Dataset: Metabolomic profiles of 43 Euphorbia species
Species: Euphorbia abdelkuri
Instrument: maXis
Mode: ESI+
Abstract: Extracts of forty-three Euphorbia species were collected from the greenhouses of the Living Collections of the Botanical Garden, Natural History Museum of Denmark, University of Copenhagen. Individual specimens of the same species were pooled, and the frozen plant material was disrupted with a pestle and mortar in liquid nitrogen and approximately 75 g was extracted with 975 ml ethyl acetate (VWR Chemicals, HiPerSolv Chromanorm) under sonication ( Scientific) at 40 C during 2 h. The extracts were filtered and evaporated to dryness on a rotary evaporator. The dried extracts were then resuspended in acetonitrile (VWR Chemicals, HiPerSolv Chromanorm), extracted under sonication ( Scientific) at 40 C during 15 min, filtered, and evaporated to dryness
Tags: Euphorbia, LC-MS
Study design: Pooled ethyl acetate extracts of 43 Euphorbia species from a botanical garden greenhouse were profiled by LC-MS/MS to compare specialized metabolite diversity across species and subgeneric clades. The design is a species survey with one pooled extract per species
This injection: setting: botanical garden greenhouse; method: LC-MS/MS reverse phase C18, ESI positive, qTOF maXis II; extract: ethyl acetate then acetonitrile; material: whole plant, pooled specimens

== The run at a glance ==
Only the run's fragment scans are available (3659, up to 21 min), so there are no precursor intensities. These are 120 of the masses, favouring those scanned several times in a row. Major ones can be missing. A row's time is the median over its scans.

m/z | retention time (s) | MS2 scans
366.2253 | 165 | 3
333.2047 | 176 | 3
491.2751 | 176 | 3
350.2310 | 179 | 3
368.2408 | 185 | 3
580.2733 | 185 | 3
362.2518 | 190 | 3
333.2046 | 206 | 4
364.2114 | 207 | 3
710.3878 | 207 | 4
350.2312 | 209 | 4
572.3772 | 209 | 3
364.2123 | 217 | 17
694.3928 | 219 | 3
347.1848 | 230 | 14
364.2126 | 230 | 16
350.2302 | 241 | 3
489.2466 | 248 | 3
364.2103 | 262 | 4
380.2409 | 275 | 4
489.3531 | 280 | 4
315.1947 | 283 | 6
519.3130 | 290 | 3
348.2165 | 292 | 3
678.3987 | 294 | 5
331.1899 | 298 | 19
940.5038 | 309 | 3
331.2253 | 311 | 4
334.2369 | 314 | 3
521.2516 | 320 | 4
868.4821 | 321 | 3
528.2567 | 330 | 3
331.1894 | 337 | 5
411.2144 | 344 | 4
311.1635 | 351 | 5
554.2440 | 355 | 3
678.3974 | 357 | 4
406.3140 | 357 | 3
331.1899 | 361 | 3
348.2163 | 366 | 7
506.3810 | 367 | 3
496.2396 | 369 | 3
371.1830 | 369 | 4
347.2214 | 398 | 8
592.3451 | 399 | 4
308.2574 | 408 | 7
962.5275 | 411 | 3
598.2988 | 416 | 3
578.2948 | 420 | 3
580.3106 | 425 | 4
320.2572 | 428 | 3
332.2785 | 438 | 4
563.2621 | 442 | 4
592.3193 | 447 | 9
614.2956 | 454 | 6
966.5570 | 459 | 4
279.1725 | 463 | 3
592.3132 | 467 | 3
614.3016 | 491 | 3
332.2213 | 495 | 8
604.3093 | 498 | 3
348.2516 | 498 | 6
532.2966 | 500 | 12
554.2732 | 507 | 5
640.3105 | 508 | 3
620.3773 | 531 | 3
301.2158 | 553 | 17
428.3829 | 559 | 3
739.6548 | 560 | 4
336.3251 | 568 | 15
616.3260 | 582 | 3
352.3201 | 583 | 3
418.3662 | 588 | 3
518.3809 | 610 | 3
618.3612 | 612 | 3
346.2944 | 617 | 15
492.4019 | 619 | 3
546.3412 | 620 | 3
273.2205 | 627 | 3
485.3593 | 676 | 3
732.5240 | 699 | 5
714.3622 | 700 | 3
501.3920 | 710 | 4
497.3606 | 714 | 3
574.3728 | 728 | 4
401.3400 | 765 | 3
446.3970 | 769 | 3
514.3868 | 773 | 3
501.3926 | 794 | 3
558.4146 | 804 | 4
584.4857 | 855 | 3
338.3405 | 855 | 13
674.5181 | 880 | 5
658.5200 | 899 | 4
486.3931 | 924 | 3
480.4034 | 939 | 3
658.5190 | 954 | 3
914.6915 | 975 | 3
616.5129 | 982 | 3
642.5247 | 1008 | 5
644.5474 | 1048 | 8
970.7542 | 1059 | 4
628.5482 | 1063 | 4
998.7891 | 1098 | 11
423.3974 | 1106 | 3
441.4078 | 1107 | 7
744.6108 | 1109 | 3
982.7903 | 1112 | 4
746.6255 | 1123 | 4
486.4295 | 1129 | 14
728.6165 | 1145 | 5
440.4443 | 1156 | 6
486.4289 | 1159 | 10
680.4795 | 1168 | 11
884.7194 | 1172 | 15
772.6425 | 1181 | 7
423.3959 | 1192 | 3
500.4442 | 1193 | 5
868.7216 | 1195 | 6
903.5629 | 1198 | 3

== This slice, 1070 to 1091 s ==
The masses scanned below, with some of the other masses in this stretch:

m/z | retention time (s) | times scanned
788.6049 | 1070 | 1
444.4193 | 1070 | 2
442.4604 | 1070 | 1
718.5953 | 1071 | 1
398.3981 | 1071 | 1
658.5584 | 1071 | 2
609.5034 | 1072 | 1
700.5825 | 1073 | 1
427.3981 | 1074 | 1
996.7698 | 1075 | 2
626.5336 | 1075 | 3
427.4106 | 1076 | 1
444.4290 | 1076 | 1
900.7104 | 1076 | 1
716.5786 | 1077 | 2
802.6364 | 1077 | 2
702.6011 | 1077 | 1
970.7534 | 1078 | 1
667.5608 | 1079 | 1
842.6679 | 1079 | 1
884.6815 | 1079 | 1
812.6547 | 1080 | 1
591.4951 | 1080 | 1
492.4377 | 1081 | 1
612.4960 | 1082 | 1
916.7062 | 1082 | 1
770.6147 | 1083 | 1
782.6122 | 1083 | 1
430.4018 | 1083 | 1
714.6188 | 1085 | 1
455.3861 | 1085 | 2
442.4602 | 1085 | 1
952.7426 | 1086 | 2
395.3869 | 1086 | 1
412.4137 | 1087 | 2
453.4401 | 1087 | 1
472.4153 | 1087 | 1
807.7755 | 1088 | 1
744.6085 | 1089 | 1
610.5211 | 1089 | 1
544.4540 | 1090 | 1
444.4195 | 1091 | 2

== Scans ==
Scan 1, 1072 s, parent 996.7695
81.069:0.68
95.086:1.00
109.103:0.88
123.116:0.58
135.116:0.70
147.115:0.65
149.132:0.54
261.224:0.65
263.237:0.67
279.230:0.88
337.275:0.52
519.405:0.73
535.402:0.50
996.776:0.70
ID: By mass alone: 147.115 C11H15+, 135.116 C10H15+, 123.116 C9H15+, 81.069 C6H9+.

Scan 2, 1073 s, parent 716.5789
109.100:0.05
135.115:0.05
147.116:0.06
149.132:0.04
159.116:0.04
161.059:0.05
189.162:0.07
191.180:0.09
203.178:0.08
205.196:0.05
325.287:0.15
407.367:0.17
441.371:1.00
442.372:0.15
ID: Ion C44H78NO6+, likely [M+NH4]+ of C44H74O6; structure open.
Assigned peaks: 109.100: C8H13+; 135.115: C10H15+; 147.116: C11H15+; 159.116: C12H15+; 161.059: C10H9O2+; 189.162: C14H21+; 203.178: C15H23+; 325.287: C24H37+; 441.371: C30H49O2+

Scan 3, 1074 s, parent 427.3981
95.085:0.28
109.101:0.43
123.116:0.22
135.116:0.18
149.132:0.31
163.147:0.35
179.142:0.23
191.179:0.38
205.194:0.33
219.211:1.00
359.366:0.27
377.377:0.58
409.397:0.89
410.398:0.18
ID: By mass alone: 163.147 C12H19+, 135.116 C10H15+, 123.116 C9H15+, 109.101 C8H13+, 95.085 C7H11+.

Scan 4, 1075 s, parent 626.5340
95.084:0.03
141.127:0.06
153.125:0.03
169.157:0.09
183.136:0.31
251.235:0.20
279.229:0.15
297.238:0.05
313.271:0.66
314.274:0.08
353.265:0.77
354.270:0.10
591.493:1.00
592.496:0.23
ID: Ion formula probably C37H72NO6+.
Assigned peaks: 141.127: C9H17O+; 169.157: C11H21O+; 183.136: C11H19O2+; 251.235: C17H31O+; 279.229: C18H31O2+; 313.271: C19H37O3+; 353.265: C21H37O4+; 591.493: C37H67O5+ (H2O + NH3 lost)

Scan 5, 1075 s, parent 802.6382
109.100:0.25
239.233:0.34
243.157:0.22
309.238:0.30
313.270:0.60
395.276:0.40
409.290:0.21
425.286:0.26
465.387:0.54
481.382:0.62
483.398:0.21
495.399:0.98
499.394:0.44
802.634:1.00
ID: By mass alone: 109.100 C8H13+.

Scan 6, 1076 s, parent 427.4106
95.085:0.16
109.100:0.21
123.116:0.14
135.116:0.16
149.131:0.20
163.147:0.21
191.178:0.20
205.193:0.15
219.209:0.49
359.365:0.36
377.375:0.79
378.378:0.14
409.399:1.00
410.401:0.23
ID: Precursor loses H2O to 409.399. By mass alone: 163.147 C12H19+, 135.116 C10H15+, 123.116 C9H15+, 109.100 C8H13+, 95.085 C7H11+.

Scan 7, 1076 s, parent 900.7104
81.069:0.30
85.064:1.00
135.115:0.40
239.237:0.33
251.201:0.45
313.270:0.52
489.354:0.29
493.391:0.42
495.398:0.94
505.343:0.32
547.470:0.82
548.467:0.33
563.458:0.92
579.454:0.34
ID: By mass alone: 135.115 C10H15+, 81.069 C6H9+.

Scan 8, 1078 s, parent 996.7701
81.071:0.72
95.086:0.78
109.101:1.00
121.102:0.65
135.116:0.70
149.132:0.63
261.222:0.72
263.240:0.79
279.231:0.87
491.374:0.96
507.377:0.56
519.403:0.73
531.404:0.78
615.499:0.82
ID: By mass alone: 135.116 C10H15+.

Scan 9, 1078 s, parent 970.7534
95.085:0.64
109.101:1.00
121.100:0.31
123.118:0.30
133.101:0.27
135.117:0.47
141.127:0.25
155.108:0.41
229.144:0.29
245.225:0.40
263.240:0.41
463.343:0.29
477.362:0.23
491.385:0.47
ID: By mass alone: 141.127 C9H17O+, 109.101 C8H13+, 95.085 C7H11+.

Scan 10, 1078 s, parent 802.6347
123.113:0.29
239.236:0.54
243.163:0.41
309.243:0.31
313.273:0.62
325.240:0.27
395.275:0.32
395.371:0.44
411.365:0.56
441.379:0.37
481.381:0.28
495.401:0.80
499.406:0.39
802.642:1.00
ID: No confident match or formula.

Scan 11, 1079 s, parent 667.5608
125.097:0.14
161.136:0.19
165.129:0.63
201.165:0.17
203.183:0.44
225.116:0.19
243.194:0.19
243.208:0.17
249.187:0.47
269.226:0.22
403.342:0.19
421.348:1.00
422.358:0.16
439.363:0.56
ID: Unknown.

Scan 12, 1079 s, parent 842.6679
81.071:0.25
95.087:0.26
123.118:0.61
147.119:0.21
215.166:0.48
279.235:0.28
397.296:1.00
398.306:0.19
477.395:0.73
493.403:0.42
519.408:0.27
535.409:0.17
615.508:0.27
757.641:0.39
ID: The ion is C48H92NO10+. This scan alone may not settle the call.

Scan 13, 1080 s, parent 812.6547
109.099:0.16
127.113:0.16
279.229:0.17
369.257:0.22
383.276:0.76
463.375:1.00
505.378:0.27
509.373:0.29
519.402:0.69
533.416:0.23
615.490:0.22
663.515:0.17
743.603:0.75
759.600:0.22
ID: Unassigned.

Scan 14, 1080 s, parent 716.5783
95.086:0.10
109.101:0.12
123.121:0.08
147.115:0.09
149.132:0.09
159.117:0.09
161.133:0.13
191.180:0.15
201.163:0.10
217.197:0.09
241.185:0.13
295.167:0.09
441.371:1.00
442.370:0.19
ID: The ion is C44H78NO6+.
Assigned peaks: 95.086: C7H11+; 159.117: C12H15+; 201.163: C15H21+; 295.167: C20H23O2+; 441.371: C30H49O2+

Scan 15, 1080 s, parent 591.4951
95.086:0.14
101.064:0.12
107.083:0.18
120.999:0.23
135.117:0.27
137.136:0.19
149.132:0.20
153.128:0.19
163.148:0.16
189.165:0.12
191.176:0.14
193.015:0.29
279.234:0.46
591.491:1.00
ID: By mass alone: 163.148 C12H19+.

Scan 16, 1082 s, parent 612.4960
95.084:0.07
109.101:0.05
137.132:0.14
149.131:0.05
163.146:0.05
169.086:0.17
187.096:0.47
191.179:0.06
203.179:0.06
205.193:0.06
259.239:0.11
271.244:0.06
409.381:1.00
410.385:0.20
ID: Ion C39H66NO4+, likely [M+NH4]+ of C39H62O4; structure open.
Assigned peaks: 95.084: C7H11+; 109.101: C8H13+; 137.132: C10H17+; 187.096: C9H15O4+; 205.193: C15H25+; 409.381: C30H49+

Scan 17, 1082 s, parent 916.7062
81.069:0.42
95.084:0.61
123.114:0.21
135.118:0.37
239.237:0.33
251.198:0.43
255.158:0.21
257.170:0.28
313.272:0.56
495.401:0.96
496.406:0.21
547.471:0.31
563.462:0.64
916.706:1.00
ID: By mass alone: 95.084 C7H11+, 81.069 C6H9+.

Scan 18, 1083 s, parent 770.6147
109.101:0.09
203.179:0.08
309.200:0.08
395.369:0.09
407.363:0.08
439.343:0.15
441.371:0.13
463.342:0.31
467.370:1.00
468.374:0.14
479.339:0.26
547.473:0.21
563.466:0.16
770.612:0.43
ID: By mass alone: 109.101 C8H13+.

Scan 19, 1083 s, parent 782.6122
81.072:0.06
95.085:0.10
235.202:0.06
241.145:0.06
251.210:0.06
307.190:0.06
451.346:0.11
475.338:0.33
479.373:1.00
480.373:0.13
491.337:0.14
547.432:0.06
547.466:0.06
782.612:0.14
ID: By mass alone: 95.085 C7H11+.

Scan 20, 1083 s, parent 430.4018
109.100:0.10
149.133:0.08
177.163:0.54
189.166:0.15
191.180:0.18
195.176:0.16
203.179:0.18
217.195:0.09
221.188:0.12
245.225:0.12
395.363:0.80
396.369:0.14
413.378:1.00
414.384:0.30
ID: Precursor loses H2O + NH3 to 395.363. By mass alone: 109.100 C8H13+.

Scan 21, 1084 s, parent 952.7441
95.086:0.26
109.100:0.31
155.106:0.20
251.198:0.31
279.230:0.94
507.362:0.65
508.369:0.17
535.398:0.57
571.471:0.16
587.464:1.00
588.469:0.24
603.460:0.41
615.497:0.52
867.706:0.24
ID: By mass alone: 109.100 C8H13+, 95.086 C7H11+.

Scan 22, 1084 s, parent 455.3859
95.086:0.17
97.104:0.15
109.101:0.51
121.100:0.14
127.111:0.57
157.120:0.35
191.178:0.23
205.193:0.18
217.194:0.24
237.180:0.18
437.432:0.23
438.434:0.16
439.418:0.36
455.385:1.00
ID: By mass alone: 127.111 C8H15O+, 109.101 C8H13+, 95.086 C7H11+.

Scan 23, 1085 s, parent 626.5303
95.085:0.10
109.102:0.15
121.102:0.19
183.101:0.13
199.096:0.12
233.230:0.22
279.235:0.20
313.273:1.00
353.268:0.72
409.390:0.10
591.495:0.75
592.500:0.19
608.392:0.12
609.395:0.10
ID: Ion formula probably C37H72NO6+.
Assigned peaks: 95.085: C7H11+; 183.101: C10H15O3+; 199.096: C10H15O4+; 313.273: C19H37O3+; 353.268: C21H37O4+; 591.495: C37H67O5+ (H2O + NH3 lost)

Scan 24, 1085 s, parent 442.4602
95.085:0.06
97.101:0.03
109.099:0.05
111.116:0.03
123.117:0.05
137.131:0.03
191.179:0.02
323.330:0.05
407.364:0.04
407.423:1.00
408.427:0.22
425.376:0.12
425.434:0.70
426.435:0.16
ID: Ion C28H60NO2+, likely [M+NH4]+ of C28H56O2; structure open. Likely class: Fatty Acyls.
Assigned peaks: 95.085: C7H11+; 123.117: C9H15+; 407.423: C28H55O+ (H2O + NH3 lost); 425.434: C28H57O2+ (NH3 lost)

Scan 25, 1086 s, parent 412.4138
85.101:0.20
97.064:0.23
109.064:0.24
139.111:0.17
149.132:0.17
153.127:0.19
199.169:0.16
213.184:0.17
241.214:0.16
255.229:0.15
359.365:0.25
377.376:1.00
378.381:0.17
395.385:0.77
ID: Ion formula probably C26H54NO2+.
Assigned peaks: 85.101: C6H13+; 97.064: C6H9O+; 109.064: C7H9O+; 139.111: C9H15O+; 153.127: C10H17O+; 213.184: C13H25O2+; 241.214: C15H29O2+; 359.365: C26H47+ (2 H2O + NH3 lost); 377.376: C26H49O+ (H2O + NH3 lost); 395.385: C26H51O2+ (NH3 lost)

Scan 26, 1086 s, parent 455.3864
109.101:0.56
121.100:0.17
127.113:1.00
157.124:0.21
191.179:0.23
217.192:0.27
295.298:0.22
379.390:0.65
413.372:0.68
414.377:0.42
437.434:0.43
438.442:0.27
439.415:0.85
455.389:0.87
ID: By mass alone: 109.101 C8H13+.

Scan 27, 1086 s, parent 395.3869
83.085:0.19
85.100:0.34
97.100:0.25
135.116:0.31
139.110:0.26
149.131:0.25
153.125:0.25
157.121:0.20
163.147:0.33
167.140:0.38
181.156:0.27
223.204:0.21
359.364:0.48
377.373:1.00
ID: Ion formula probably C26H51O2+.
Assigned peaks: 83.085: C6H11+; 85.100: C6H13+; 97.100: C7H13+; 135.116: C10H15+; 139.110: C9H15O+; 157.121: C9H17O2+; 163.147: C12H19+; 223.204: C15H27O+; 359.364: C26H47+ (2 H2O lost)

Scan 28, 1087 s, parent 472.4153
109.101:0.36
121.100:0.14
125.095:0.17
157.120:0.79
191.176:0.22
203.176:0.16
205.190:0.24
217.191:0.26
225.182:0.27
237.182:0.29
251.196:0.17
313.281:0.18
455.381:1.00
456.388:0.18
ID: By mass alone: 125.095 C8H13O+, 109.101 C8H13+.

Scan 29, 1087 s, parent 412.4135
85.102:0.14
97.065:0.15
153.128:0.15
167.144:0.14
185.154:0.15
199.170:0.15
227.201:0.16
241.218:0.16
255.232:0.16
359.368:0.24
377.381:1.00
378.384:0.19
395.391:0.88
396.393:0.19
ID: Unknown.

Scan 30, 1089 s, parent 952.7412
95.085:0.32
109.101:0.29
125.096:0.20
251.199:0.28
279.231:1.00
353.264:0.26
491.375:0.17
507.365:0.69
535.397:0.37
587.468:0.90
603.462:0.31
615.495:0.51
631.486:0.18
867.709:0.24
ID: By mass alone: 109.101 C8H13+, 95.085 C7H11+.

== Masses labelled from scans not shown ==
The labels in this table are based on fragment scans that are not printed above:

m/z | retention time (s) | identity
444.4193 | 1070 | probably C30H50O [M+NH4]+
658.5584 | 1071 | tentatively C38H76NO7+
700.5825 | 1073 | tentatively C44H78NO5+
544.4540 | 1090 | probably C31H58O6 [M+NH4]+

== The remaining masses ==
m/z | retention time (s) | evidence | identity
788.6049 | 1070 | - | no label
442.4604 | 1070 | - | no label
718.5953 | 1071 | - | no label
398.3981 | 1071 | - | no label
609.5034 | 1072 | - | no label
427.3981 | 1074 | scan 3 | no label
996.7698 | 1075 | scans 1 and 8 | no label
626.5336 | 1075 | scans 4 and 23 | tentatively C37H72NO6+
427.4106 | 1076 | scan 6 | no label
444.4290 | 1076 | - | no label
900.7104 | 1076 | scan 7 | no label
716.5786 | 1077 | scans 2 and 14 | probably C44H74O6 [M+NH4]+
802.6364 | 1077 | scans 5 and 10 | no label
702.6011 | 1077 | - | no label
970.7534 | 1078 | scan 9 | no label
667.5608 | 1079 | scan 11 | no label
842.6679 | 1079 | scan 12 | probably C48H92NO10+
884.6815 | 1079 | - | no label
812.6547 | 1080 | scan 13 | no label
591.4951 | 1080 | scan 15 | no label
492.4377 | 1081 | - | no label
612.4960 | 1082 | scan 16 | probably C39H62O4 [M+NH4]+
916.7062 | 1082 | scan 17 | no label
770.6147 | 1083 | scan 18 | no label
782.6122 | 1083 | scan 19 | no label
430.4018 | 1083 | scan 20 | no label
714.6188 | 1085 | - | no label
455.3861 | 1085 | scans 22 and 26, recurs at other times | no label (perhaps background, or a peak's tail)
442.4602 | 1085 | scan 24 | probably C28H56O2 [M+NH4]+
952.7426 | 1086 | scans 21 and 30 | no label
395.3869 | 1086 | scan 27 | tentatively C26H51O2+
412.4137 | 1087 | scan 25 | tentatively C26H54NO2+
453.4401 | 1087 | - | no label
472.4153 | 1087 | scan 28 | no label
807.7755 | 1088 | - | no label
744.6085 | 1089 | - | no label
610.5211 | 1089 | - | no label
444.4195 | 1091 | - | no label